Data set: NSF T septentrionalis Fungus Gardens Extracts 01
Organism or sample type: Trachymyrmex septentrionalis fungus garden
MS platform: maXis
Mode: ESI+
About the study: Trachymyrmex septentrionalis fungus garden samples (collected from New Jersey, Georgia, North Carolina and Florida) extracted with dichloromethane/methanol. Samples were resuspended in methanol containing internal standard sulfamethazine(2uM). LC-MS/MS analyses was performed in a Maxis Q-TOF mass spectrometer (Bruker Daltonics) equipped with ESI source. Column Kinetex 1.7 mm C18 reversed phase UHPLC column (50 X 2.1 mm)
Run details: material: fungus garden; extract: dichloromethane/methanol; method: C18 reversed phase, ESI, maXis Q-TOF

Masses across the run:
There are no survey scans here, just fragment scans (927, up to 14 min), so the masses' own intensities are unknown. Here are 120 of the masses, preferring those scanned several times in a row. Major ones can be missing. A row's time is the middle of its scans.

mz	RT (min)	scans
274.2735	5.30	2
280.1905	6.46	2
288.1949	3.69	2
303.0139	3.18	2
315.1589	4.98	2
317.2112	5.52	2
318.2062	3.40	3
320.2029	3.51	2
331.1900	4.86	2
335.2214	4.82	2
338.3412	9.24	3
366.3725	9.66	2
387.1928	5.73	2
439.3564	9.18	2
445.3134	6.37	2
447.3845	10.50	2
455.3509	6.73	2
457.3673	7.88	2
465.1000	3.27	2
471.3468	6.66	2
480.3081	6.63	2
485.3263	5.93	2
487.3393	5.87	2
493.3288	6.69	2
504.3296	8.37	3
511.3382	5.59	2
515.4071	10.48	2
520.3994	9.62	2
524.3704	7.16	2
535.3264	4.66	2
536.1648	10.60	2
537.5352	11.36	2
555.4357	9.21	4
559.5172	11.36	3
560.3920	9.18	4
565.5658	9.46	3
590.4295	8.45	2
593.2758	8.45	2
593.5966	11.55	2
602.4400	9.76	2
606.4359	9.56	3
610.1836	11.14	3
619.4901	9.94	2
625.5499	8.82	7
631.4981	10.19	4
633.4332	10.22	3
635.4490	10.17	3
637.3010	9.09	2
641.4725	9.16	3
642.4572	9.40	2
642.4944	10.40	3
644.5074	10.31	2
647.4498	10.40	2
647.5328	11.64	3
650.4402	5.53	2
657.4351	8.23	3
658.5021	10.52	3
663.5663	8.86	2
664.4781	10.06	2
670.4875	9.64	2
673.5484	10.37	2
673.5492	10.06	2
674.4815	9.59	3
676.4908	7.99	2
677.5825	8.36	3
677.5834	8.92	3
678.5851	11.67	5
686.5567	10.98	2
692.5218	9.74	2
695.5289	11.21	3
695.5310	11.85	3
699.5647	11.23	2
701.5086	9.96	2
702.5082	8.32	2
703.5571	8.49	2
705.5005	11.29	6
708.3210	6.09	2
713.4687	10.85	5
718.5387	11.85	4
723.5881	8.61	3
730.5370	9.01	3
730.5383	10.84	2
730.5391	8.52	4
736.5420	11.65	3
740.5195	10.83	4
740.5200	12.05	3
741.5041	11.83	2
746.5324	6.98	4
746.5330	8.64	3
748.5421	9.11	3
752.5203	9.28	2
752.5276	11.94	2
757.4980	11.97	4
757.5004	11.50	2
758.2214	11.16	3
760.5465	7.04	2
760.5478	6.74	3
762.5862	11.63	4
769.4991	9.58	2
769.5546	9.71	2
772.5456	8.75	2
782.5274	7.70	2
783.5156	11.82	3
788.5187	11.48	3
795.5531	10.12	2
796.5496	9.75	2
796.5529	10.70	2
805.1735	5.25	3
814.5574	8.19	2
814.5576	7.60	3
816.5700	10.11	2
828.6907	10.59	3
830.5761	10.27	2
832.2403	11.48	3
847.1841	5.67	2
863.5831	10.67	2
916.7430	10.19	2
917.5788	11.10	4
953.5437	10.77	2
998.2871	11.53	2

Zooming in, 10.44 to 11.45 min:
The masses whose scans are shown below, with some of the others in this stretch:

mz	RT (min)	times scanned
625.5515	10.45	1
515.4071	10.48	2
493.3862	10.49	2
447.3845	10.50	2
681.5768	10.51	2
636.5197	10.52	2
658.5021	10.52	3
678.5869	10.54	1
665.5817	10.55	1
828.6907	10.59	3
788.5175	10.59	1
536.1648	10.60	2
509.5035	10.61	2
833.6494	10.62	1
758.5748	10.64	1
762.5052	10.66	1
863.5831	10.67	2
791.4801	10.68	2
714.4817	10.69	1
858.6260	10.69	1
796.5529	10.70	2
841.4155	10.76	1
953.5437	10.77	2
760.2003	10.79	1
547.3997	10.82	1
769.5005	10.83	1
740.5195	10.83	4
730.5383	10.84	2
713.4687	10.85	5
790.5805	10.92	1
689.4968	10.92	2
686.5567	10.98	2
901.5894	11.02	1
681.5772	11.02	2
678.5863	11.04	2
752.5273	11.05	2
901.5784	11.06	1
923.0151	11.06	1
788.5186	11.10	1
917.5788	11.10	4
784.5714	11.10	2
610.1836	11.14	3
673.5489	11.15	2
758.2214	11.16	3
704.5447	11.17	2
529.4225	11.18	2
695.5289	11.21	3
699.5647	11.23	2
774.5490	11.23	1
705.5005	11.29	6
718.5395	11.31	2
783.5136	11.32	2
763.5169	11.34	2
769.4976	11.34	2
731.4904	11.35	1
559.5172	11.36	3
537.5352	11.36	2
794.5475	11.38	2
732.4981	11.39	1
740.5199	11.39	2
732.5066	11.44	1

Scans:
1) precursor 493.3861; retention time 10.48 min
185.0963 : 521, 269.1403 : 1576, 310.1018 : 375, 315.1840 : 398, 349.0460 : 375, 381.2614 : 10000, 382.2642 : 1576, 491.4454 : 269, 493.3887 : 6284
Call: No formula scored well. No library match.

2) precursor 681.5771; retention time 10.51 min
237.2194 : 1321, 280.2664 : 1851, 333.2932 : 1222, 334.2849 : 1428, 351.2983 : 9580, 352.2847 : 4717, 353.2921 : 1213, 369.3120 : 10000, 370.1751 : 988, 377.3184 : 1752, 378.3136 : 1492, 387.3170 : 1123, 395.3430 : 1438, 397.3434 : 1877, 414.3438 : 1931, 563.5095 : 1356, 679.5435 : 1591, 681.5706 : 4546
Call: Assigned product ions: 397.3434 C23H45N2O3+, 369.3120 C21H41N2O3+, 352.2847 C21H38NO3+. Ion C40H77N2O6+, likely [M+H]+ of C40H76N2O6; structure open. (p = 0.74). Likely class: Carboxylic acids and derivatives.
Ranked candidates for C40H76N2O6 [M+H]+:
  CCCCCCCCCCCCCC(CC(=O)NC(CCCN)C(=O)O)OC(=O)C(O)CCCCCCCCC1CC1CCCCCC: 20%
  CCCCCCCCCCCCCC(CC(=O)NC(CCCN)C(=O)O)OC(=O)CC(O)CCCCCCCC1CC1CCCCCC: 4%
  something else: 76%

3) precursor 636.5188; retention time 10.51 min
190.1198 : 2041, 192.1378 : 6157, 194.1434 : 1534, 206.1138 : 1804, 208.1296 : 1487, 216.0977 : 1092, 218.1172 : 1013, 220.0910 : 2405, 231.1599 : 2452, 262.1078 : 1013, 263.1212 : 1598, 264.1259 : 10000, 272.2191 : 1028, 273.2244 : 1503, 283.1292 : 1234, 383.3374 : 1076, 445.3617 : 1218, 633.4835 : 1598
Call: Assigned ions: 262.1078 C14H16NO4+, 231.1599 C12H23O4+, 218.1172 C13H16NO2+, 192.1378 C12H18NO+. Tentative composition C38H70NO6+. Some main peaks are unassigned, so the spectrum may be mixed.

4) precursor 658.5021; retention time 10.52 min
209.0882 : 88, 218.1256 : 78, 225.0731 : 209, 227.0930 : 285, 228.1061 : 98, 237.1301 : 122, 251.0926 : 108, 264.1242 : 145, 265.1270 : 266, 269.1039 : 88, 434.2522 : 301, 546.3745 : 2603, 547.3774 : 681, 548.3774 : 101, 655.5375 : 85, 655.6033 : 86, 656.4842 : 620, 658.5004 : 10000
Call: Tentative composition C38H69NNaO6+. This ion alone may not settle the call. (p = 0.73)

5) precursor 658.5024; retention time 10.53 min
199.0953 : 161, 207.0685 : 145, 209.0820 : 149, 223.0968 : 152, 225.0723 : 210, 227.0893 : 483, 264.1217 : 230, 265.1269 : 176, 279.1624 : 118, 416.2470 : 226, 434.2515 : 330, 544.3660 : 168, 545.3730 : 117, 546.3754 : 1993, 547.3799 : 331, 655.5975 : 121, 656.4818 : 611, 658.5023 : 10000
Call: Tentative composition C38H69NNaO6+. This ion alone may not settle the call. (p = 0.69)

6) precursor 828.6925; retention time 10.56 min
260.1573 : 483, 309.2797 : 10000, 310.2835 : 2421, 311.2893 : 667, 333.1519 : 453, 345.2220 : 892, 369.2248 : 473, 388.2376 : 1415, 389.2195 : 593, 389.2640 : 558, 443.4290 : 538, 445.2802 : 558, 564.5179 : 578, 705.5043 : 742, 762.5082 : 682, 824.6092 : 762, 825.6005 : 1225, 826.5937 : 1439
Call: Assigned product ions: 445.2802 C23H41O8+, 345.2220 C25H29O+, 309.2797 C20H37O2+. Tentative composition C48H94NO9+. (p = 0.56)

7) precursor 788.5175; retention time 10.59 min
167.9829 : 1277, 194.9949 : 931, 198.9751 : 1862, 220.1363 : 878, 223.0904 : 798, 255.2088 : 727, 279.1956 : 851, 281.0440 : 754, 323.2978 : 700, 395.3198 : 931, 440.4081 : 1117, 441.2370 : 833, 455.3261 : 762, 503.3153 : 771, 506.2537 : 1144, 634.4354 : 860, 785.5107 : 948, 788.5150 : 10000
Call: Tentative composition C43H76NNaO8P+. This ion alone may not settle the call. (p = 0.67)

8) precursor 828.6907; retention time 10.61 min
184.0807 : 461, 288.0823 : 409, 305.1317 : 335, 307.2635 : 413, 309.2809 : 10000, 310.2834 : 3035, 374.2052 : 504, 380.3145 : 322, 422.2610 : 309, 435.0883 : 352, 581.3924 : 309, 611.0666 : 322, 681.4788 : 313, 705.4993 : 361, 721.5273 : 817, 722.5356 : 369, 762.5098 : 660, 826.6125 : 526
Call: Composition C48H94NO9+; not identified further. A better scan would help confirm this.

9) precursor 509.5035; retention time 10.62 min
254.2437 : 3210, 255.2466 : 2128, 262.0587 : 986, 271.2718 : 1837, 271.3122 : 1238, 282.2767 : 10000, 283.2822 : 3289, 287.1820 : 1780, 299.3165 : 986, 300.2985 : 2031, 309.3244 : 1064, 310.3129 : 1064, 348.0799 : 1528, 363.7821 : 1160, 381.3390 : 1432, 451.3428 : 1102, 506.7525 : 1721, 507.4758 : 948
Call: Composition C32H65N2O2+; not identified further. A better scan would help confirm this. Some main peaks are unassigned, so the spectrum may be mixed.

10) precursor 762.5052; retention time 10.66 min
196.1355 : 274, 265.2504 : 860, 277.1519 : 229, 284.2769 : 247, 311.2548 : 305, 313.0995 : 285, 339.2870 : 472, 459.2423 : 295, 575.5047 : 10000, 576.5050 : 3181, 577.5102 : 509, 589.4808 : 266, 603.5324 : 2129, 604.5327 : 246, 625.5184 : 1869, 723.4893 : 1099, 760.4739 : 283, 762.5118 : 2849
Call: A weak lead: PE 36:4, C41H74NO8P, [M+Na]+. A better scan would help confirm this. (p = 0.67)

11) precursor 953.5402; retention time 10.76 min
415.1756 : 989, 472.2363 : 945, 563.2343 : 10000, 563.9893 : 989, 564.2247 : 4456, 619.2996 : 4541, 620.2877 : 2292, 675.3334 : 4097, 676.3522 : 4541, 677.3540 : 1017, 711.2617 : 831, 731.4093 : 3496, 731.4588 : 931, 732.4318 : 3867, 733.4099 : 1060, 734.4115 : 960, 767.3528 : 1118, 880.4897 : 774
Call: Tentative composition C56H74N4NaO8+. This ion alone may not settle the call. (p = 0.57)

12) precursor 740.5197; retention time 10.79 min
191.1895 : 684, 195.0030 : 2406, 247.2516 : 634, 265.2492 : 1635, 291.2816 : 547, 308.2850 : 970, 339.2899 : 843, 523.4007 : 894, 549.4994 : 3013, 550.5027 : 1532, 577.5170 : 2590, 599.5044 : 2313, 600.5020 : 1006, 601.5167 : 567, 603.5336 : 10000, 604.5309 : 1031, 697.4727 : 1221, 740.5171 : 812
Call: Fragment formulas: 603.5336 C37H72NaO4+, 265.2492 C16H34NaO+, 195.0030 C3H9NaO6P+. Probably PE 34:1, C39H76NO8P, as [M+Na]+. (p = 0.74)

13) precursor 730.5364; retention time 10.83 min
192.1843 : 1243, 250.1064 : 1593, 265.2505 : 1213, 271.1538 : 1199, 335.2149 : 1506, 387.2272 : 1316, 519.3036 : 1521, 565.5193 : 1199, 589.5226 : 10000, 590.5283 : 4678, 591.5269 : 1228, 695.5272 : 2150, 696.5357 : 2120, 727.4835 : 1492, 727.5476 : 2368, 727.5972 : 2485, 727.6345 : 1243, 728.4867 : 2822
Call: Assigned product ions: 565.5193 C36H69O4+, 387.2272 C20H36O5P+, 271.1538 C14H23O5+, 250.1064 C13H16NO4+. phosphatidylethanolamine; PE 35:2; C40H76NO8P; [M+H]+.

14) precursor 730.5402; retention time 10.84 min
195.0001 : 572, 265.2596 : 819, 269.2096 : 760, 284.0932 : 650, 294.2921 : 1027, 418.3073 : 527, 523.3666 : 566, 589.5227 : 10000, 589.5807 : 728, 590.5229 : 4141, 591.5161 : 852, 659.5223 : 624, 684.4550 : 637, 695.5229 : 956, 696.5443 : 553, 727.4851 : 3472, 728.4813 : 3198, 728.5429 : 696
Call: Assigned ions: 418.3073 C22H45NO4P+, 269.2096 C16H29O3+. [M+H]+ of PE 35:2, C40H76NO8P (rule-based lipid annotation). Only the total of carbons and double bonds is known.

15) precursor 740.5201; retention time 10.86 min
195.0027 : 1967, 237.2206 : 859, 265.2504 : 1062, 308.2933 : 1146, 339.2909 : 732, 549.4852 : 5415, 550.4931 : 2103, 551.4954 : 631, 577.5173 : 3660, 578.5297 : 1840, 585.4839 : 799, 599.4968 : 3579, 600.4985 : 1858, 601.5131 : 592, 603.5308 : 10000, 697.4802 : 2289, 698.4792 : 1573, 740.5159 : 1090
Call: Assigned product ions: 697.4802 C37H71NaO8P+, 603.5308 C37H72NaO4+, 585.4839 C36H66NaO4+, 265.2504 C16H34NaO+, 237.2206 C16H29O+, 195.0027 C3H9NaO6P+. A weak lead: PE 34:1, C39H76NO8P, [M+Na]+. (p = 0.53)

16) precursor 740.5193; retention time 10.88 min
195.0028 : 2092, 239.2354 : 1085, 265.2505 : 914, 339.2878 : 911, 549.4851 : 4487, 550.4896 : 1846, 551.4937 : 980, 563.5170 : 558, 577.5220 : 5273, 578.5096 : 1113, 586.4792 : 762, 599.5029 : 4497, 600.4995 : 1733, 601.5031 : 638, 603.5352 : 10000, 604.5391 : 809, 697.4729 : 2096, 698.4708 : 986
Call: Mass differences fit C2H8NO4P to 599.5029. Peaks explained: 698.4708 C36H70NNaO8P+, 600.4995 C38H66NO4+, 578.5096 C34H69NNaO4+, 195.0028 C3H9NaO6P+. A weak lead: PE 34:1, C39H76NO8P, [M+Na]+. (p = 0.69)

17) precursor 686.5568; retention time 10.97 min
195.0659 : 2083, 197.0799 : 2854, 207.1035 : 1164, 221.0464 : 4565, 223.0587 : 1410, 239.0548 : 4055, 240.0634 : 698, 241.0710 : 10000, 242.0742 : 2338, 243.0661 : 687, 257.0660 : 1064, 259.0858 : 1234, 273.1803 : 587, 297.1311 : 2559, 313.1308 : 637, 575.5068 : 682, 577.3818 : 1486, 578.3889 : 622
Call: Tentative composition C39H76NO8+. A better scan would help confirm this. (p = 0.78)

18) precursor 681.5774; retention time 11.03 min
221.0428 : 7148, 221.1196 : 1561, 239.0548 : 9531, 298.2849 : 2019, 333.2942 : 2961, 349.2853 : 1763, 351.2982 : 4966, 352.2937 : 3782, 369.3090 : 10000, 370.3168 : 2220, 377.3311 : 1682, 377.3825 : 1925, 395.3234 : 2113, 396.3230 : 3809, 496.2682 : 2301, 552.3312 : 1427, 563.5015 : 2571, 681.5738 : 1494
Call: Fragments: 349.2853 C21H37N2O2+, 239.0548 C11H11O6+. Tentative composition C40H77N2O6+.

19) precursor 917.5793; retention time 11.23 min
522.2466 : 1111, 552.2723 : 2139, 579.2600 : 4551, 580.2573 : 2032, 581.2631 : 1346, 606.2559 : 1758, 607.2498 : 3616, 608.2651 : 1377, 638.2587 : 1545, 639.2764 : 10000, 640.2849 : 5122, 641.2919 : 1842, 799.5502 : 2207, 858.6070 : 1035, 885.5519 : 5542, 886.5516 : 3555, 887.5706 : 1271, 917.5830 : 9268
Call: Mass differences fit CH2O to 887.5706, CH4O to 885.5519. No formula scored well. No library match.

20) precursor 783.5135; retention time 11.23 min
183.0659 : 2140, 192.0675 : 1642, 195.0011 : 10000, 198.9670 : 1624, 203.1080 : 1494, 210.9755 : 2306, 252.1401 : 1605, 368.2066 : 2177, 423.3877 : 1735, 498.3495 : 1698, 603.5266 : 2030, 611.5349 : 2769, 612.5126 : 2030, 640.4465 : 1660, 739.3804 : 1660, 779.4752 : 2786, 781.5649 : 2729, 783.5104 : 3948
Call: Fragment formulas: 611.5349 C39H72NaO3+, 210.9755 C6H5NaO5P+, 183.0659 C9H11O4+. Tentative composition C41H77NaO10P+.

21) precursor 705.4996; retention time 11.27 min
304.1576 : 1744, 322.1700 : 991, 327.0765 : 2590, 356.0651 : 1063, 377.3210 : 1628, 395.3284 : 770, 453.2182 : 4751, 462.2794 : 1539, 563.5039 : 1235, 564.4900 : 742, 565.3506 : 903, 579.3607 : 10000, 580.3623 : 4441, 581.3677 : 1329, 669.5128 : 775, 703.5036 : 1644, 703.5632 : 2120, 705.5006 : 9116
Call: Tentative composition C45H70O4P+. A better scan would help confirm this. (p = 0.71).
Ranked candidates for C45H69O4P [M+H]+:
  tris(4-nonylphenyl) phosphate, CCCCCCCCCc1ccc(OP(=O)(Oc2ccc(CCCCCCCCC)cc2)Oc2ccc(CCCCCCCCC)cc2)cc1: 5%
  tris(2-nonylphenyl) phosphate, CCCCCCCCCc1ccccc1OP(=O)(Oc1ccccc1CCCCCCCCC)Oc1ccccc1CCCCCCCCC: 5%
  something else: 90%

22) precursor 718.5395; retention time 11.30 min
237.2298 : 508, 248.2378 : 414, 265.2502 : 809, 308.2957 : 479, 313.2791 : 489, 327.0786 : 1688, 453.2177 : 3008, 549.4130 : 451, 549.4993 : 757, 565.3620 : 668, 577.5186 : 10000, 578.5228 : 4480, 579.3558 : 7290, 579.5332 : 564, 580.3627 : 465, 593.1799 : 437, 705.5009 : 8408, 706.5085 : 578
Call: Assigned ions: 579.5332 C37H71O4+, 577.5186 C37H69O4+, 549.4993 C32H70O4P+. phosphatidylethanolamine; PE 34:1; C39H76NO8P; [M+H]+. Sum composition; the individual chains are not resolved.

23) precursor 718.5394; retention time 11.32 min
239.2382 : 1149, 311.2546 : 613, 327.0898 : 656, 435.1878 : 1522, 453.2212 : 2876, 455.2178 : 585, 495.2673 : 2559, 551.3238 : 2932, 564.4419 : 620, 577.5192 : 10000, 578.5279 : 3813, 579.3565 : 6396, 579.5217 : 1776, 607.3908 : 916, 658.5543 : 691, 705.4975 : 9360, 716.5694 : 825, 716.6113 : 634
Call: Fragment formulas: 578.5279 C33H73NO4P+, 577.5192 C37H69O4+. PE 34:1, C39H76NO8P, [M+H]+; phosphatidylethanolamine by its class-specific fragments. Sum composition; the individual chains are not resolved.

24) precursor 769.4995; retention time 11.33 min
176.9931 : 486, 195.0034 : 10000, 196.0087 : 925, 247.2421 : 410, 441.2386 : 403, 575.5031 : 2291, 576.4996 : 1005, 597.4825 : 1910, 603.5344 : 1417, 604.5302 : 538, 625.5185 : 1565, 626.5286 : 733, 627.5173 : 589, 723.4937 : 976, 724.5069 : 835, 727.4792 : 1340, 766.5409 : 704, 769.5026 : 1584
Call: Assigned ions: 723.4937 C39H73NaO8P+, 195.0034 C3H9NaO6P+. Ion C40H75NaO10P+, likely [M+Na]+ of C40H75O10P; structure open. (p = 0.97)

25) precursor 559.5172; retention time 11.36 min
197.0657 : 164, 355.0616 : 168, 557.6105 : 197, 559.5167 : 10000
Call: Tentative composition C34H68N2NaO2+. This ion alone may not settle the call.

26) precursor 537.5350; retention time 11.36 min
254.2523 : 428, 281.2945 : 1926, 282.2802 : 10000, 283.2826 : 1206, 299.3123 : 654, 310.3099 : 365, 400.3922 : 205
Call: Tentatively N-[2-(hexadecanoylamino)ethyl]hexadecanamide, CCCCCCCCCCCCCCCC(=O)NCCNC(=O)CCCCCCCCCCCCCCC or a related isomer (C34H68N2O2, [M+H]+). A better scan would help confirm this. (p = 0.53)

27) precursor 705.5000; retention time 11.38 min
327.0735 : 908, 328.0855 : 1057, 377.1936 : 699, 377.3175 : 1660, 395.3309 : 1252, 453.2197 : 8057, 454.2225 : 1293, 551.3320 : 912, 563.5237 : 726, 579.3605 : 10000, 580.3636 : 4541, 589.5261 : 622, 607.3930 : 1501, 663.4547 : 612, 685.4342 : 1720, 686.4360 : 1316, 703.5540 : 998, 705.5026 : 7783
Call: Peaks explained: 663.4547 C42H64O4P+, 607.3930 C38H56O4P+, 579.3605 C36H52O4P+, 453.2197 C27H34O4P+, 395.3309 C28H43O+, 377.3175 C21H46O3P+. Tentative composition C45H70O4P+. (p = 0.64).
Ranked candidates for C45H69O4P [M+H]+:
  tris(4-nonylphenyl) phosphate, CCCCCCCCCc1ccc(OP(=O)(Oc2ccc(CCCCCCCCC)cc2)Oc2ccc(CCCCCCCCC)cc2)cc1: 9%
  tris(2-nonylphenyl) phosphate, CCCCCCCCCc1ccccc1OP(=O)(Oc1ccccc1CCCCCCCCC)Oc1ccccc1CCCCCCCCC: 4%
  something else: 87%

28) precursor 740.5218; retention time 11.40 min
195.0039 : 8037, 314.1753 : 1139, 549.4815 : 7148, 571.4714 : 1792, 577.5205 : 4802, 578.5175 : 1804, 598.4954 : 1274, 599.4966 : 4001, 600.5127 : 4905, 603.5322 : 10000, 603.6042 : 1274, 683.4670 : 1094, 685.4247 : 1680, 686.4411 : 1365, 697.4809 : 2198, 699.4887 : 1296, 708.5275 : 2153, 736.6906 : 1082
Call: Probably PE 36:4, C41H74NO8P, as [M+H]+. (p = 0.74)

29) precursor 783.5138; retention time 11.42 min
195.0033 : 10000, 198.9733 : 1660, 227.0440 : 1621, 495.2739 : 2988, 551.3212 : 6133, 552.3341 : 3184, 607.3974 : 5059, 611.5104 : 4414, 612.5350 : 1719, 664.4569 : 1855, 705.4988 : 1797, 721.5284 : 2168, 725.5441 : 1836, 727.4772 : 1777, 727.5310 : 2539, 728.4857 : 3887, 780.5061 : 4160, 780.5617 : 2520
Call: Assigned ions: 611.5104 C35H73NaO4P+, 607.3974 C31H60O9P+, 227.0440 C8H13NaO4P+, 195.0033 C3H9NaO6P+. Tentative composition C41H77NaO10P+.

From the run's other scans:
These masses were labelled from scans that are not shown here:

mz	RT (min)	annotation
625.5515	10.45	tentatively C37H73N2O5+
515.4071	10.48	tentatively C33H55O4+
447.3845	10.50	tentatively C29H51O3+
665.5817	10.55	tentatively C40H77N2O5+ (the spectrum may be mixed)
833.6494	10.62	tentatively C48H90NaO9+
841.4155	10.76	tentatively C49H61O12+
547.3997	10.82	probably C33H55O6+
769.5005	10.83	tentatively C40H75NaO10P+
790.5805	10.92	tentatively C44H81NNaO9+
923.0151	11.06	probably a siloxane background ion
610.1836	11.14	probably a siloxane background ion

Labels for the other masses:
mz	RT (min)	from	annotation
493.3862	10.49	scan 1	not assigned
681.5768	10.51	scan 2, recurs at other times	probably C40H76N2O6 [M+H]+ (perhaps background, or a peak's tail)
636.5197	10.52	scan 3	tentatively C38H70NO6+ (the spectrum may be mixed)
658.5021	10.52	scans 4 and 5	tentatively C38H69NNaO6+
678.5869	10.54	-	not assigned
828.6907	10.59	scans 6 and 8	tentatively C48H94NO9+
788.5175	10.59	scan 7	tentatively C43H76NNaO8P+
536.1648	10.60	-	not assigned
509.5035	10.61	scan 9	probably C32H65N2O2+ (the spectrum may be mixed)
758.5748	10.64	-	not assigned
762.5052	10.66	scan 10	tentatively PE 36:4, C41H74NO8P [M+Na]+
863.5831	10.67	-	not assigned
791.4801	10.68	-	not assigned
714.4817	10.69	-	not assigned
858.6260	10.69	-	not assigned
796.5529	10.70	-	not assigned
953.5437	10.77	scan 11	tentatively C56H74N4NaO8+
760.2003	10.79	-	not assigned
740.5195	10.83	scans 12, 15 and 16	likely PE 34:1, C39H76NO8P [M+Na]+
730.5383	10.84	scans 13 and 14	PE 35:2, C40H76NO8P [M+H]+
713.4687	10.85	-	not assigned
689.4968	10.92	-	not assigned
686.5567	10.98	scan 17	tentatively C39H76NO8+
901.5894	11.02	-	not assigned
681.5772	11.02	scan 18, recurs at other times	tentatively C40H77N2O6+ (perhaps background, or a peak's tail)
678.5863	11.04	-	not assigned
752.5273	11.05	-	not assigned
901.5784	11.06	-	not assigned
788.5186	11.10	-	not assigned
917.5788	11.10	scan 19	not assigned
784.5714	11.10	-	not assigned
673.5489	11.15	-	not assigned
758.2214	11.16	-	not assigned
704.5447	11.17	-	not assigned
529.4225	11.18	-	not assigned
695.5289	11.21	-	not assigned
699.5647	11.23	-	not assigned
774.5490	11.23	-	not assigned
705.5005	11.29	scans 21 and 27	tentatively C45H70O4P+
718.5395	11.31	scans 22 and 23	PE 34:1, C39H76NO8P [M+H]+
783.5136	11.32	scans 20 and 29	tentatively C41H77NaO10P+
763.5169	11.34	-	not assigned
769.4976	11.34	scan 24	probably C40H75O10P [M+Na]+
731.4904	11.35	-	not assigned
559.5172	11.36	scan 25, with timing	probably [M+Na]+ of the molecule that gives 537.5352 (tentatively N-[2-(hexadecanoylamino)ethyl]hexadecanamide or an isomer), usually a lab contaminant
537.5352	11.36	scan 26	tentatively N-[2-(hexadecanoylamino)ethyl]hexadecanamide or an isomer, C34H68N2O2 [M+H]+, usually a lab contaminant
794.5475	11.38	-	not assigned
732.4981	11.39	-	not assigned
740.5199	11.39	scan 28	likely PE 36:4, C41H74NO8P [M+H]+
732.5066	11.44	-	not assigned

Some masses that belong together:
- At 11.36 min, 2 masses probably come from one molecule, tentatively N-[2-(hexadecanoylamino)ethyl]hexadecanamide or an isomer (C34H68N2O2), usually a lab contaminant: 537.5352 [M+H]+ and 559.5172 [M+Na]+.